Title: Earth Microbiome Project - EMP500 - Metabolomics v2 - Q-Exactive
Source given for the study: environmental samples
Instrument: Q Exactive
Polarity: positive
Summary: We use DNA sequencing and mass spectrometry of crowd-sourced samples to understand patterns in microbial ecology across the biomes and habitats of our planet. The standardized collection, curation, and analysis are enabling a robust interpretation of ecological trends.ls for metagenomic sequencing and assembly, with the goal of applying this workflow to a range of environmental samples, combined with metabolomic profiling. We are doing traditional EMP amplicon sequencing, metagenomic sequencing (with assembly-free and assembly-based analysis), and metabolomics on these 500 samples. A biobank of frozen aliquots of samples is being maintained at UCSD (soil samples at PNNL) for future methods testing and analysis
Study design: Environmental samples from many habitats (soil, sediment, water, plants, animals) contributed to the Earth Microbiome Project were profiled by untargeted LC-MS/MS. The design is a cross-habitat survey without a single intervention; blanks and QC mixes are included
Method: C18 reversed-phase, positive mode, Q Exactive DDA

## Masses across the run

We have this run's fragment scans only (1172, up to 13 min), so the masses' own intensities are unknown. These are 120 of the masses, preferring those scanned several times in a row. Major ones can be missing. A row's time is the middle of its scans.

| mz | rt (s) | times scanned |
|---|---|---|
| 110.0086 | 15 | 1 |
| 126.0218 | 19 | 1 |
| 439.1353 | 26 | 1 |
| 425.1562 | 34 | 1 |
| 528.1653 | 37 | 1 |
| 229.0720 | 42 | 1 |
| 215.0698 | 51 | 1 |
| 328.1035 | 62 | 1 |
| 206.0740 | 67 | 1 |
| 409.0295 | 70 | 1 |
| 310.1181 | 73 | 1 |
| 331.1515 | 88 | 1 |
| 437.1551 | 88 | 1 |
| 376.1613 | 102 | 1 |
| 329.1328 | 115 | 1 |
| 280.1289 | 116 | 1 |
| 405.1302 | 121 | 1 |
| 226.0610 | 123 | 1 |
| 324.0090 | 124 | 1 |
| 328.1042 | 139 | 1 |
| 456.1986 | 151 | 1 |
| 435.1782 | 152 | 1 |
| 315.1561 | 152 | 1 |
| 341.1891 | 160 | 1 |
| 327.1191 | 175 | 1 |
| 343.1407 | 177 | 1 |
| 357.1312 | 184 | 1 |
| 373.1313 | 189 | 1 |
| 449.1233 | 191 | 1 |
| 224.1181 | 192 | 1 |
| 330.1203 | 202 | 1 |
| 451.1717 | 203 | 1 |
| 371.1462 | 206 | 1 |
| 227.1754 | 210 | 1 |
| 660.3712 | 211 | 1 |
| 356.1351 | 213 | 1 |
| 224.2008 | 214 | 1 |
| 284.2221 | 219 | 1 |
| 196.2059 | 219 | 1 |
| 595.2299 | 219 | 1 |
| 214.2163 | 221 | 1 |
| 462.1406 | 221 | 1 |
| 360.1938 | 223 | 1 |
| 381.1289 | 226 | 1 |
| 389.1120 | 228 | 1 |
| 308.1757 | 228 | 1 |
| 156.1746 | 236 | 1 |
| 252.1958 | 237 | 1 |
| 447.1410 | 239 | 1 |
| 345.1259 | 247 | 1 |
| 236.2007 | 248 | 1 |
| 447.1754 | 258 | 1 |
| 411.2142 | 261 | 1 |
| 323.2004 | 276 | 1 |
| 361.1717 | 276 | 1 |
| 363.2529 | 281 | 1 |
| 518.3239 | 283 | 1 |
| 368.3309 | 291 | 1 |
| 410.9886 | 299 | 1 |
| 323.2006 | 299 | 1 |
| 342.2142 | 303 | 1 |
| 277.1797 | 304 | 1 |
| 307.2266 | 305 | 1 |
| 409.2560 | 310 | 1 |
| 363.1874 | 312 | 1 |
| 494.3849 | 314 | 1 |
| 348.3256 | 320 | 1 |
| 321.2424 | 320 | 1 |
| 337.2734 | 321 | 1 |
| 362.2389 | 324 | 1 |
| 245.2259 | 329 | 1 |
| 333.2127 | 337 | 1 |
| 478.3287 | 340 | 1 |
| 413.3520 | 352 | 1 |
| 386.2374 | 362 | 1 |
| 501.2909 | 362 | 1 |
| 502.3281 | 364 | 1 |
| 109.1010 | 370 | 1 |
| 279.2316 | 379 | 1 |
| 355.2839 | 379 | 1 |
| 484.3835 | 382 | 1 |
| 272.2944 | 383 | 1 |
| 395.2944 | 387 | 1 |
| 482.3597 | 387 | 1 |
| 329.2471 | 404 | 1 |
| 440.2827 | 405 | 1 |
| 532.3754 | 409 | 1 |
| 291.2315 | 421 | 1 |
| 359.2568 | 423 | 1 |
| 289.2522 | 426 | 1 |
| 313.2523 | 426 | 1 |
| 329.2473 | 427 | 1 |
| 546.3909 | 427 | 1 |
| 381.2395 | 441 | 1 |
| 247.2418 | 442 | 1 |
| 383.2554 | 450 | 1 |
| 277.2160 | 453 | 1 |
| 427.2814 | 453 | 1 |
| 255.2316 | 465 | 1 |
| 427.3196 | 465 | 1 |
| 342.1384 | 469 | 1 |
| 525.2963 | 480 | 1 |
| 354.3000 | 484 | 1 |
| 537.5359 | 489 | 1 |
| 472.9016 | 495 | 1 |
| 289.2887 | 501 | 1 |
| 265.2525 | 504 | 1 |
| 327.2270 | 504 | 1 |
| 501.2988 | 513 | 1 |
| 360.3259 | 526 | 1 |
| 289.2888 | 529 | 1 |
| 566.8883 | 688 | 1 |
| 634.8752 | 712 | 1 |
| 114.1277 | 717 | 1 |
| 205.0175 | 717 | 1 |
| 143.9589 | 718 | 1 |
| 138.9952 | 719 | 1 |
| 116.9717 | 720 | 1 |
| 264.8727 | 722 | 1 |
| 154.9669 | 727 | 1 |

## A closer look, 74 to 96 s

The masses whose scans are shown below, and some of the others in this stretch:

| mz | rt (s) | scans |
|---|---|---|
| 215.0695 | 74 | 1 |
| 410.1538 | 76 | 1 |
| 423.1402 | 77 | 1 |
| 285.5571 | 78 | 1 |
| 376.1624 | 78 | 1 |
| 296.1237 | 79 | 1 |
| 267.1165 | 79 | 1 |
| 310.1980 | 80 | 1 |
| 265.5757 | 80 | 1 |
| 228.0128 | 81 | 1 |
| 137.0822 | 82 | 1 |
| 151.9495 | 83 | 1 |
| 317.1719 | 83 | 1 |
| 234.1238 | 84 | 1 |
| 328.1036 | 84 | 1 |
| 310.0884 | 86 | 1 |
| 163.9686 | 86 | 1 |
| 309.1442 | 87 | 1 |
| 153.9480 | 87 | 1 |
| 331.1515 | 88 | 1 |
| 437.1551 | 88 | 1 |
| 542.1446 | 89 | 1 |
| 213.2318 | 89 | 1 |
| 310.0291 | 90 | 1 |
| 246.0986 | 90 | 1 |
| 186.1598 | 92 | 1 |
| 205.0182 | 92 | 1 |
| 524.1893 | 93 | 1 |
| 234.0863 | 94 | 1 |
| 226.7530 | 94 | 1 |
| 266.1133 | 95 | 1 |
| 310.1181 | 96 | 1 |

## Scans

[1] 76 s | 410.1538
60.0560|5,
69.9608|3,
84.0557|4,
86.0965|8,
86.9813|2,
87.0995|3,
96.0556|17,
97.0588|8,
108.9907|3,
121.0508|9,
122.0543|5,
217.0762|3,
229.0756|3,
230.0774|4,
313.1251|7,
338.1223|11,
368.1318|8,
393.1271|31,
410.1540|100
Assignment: Neutral losses: NH3 to 393.1271. Low-mass fragments fit 121.0508 C5H5N4+, 96.0556 C4H6N3+, 86.0965 C5H12N+, 84.0557 C3H6N3+. Commonly read as 86.0965 (leucine or isoleucine immonium), though other structures fit.

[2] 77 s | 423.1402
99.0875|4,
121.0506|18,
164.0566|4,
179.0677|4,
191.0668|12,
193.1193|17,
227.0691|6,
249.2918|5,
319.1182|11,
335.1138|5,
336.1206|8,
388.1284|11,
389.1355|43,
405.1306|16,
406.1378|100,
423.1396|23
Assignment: Candidate ion formulas, none certain: C20H19N6O5+, score 0.14. Neutral losses: H2O to 405.1306. Low-mass fragments fit 121.0506 C5H5N4+.

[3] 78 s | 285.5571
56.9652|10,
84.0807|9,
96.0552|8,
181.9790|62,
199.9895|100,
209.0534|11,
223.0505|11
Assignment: Low-mass fragments fit 84.0807 C5H10N+.

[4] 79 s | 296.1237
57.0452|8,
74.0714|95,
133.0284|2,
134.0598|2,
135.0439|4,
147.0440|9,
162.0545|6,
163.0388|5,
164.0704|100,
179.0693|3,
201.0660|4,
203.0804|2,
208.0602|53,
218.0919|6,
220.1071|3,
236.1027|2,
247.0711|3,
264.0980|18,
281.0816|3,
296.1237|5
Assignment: Ion C13H18N3O5+, likely [M+H]+ of C13H17N3O5; structure open. Estimated probability 0.73.
Fragment ions:
- 57.0452 = C2H5N2+
- 147.0440 = C9H7O2+
- 162.0545 = C9H8NO2+
- 163.0388 = C9H7O3+
- 164.0704 = C9H10NO2+
- 201.0660 = C11H9N2O2+
- 208.0602 = C10H10NO4+
- 218.0919 = C11H12N3O2+
- 264.0980 = C12H14N3O4+
- 296.1237 = C13H18N3O5+ precursor

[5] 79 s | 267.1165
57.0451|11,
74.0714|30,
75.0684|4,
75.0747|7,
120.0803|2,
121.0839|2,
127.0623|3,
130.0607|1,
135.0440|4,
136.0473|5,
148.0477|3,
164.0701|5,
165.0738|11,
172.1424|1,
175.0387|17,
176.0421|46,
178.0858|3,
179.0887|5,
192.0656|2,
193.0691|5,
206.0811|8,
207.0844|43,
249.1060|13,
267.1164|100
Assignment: Neutral losses: H2O to 249.1060. Low-mass fragments fit 74.0714 C2H8N3+, 57.0451 C2H5N2+.

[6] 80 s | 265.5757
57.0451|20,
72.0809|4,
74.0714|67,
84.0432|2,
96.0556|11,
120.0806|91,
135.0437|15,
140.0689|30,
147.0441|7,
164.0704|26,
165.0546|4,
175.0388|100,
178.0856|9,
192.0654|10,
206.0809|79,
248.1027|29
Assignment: Low-mass fragments fit 57.0451 C2H5N2+.

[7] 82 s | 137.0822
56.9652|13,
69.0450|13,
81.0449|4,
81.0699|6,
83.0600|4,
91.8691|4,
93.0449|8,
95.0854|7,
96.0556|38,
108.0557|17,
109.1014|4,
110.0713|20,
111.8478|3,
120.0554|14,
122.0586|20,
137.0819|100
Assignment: Composition C6H9N4+; not identified further. Estimated probability 1.00.
Fragment ions:
- 69.0450 = C3H5N2+
- 81.0449 = C4H5N2+
- 83.0600 = C4H7N2+
- 93.0449 = C5H5N2+
- 96.0556 = C4H6N3+
- 108.0557 = C5H6N3+
- 110.0713 = C5H8N3+
- 120.0554 = C6H6N3+
- 122.0586 = C5H6N4+•
- 137.0819 = C6H9N4+ precursor

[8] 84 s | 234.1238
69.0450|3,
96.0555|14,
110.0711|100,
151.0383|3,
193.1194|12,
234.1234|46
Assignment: Composition C12H16N3O2+; not identified further. Estimated probability 0.93.
Fragment ions:
- 96.0555 = C4H6N3+
- 110.0711 = C5H8N3+
- 234.1234 = C12H16N3O2+ precursor

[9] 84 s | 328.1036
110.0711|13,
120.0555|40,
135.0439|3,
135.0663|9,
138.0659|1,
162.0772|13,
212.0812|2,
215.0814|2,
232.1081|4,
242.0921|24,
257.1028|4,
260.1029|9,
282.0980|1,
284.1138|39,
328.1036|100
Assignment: Ion C15H14N5O4+, likely [M+H]+ of C15H13N5O4; structure open. Estimated probability 0.98.
Fragment ions:
- 110.0711 = C5H8N3+
- 120.0555 = C6H6N3+
- 135.0439 = C8H7O2+
- 135.0663 = C6H7N4+
- 162.0772 = C7H8N5+
- 212.0812 = C12H10N3O+
- 215.0814 = C12H11N2O2+
- 232.1081 = C12H14N3O2+
- 242.0921 = C13H12N3O2+
- 257.1028 = C13H13N4O2+
- 260.1029 = C13H14N3O3+
- 284.1138 = C14H14N5O2+
- 328.1036 = C15H14N5O4+ precursor

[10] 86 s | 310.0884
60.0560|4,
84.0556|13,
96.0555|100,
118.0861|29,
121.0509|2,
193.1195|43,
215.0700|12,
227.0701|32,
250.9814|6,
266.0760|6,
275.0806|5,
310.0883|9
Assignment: Low-mass fragments fit 118.0861 C5H12NO2+, 96.0555 C4H6N3+, 84.0556 C3H6N3+.

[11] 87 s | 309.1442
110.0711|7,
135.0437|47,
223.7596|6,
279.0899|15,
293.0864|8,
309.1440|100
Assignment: Ion formula probably C15H21N2O5+. Estimated probability 0.86.
Fragment ions:
- 135.0437 = C8H7O2+
- 309.1440 = C15H21N2O5+ precursor

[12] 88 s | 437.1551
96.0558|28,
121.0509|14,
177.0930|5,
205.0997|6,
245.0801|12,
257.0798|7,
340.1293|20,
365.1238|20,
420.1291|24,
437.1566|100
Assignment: Neutral losses: NH3 to 420.1291. Low-mass fragments fit 121.0509 C5H5N4+, 96.0558 C4H6N3+.

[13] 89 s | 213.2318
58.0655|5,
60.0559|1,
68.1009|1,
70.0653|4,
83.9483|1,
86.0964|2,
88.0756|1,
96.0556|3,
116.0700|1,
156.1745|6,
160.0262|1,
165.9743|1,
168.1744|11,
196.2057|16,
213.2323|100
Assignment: Ion C13H29N2+, likely [M+H]+ of C13H28N2; structure open. Estimated probability 0.94.
Fragment ions:
- 58.0655 = C3H8N+
- 70.0653 = C4H8N+
- 86.0964 = C5H12N+
- 156.1745 = C10H22N+
- 168.1744 = C11H22N+
- 196.2057 = C13H26N+
- 213.2323 = C13H29N2+ precursor

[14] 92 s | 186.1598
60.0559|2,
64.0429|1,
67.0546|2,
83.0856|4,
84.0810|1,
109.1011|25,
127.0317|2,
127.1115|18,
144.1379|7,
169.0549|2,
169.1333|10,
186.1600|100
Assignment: Ion C9H20N3O+, likely [M+H]+ of C9H19N3O; structure open. Estimated probability 0.99.
Ranked candidates for C9H19N3O [M+H]+:
- 2-(7-oxooctyl)guanidine, CC(=O)CCCCCCN=C(N)N 0.45
- something else 0.55
Fragment ions:
- 67.0546 = C5H7+
- 83.0856 = C6H11+
- 84.0810 = C5H10N+
- 109.1011 = C8H13+
- 127.1115 = C8H15O+
- 144.1379 = C8H18NO+
- 169.1333 = C9H17N2O+
- 186.1600 = C9H20N3O+ precursor

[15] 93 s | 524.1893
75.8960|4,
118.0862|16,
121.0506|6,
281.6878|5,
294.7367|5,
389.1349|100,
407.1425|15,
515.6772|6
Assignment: Low-mass fragments fit 121.0506 C5H5N4+, 118.0862 C5H12NO2+.

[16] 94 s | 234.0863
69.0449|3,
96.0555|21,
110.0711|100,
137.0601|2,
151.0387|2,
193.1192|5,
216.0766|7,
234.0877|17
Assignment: Low-mass fragments fit 110.0711 C5H8N3+, 96.0555 C4H6N3+. Commonly read as 110.0711 (histidine immonium), though other structures fit.

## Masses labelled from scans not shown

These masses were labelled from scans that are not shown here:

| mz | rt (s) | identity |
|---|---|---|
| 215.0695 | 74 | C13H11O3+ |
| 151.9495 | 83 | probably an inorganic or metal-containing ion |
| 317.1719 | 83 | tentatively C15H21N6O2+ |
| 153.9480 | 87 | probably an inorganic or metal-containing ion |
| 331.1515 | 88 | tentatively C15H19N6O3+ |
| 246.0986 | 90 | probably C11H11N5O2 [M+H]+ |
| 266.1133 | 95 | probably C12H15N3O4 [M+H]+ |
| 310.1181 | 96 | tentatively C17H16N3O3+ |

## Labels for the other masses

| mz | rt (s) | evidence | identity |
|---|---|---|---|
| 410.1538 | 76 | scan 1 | not assigned |
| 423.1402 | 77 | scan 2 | not assigned |
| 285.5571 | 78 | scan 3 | not assigned |
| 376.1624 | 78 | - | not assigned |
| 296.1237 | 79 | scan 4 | probably C13H17N3O5 [M+H]+ |
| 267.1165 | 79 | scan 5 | not assigned |
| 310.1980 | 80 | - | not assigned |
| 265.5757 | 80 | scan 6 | not assigned |
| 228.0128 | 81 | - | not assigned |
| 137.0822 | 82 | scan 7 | C6H9N4+ |
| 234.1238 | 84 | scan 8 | C12H16N3O2+ |
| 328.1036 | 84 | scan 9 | probably C15H13N5O4 [M+H]+ |
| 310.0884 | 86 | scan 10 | not assigned |
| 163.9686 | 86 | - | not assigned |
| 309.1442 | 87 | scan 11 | tentatively C15H21N2O5+ |
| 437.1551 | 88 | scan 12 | not assigned |
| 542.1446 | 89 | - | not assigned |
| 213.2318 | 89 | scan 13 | probably C13H28N2 [M+H]+ |
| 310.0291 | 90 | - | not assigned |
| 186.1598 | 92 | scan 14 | probably C9H19N3O [M+H]+ |
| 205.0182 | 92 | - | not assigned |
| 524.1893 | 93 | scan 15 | not assigned |
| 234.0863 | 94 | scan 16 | not assigned |
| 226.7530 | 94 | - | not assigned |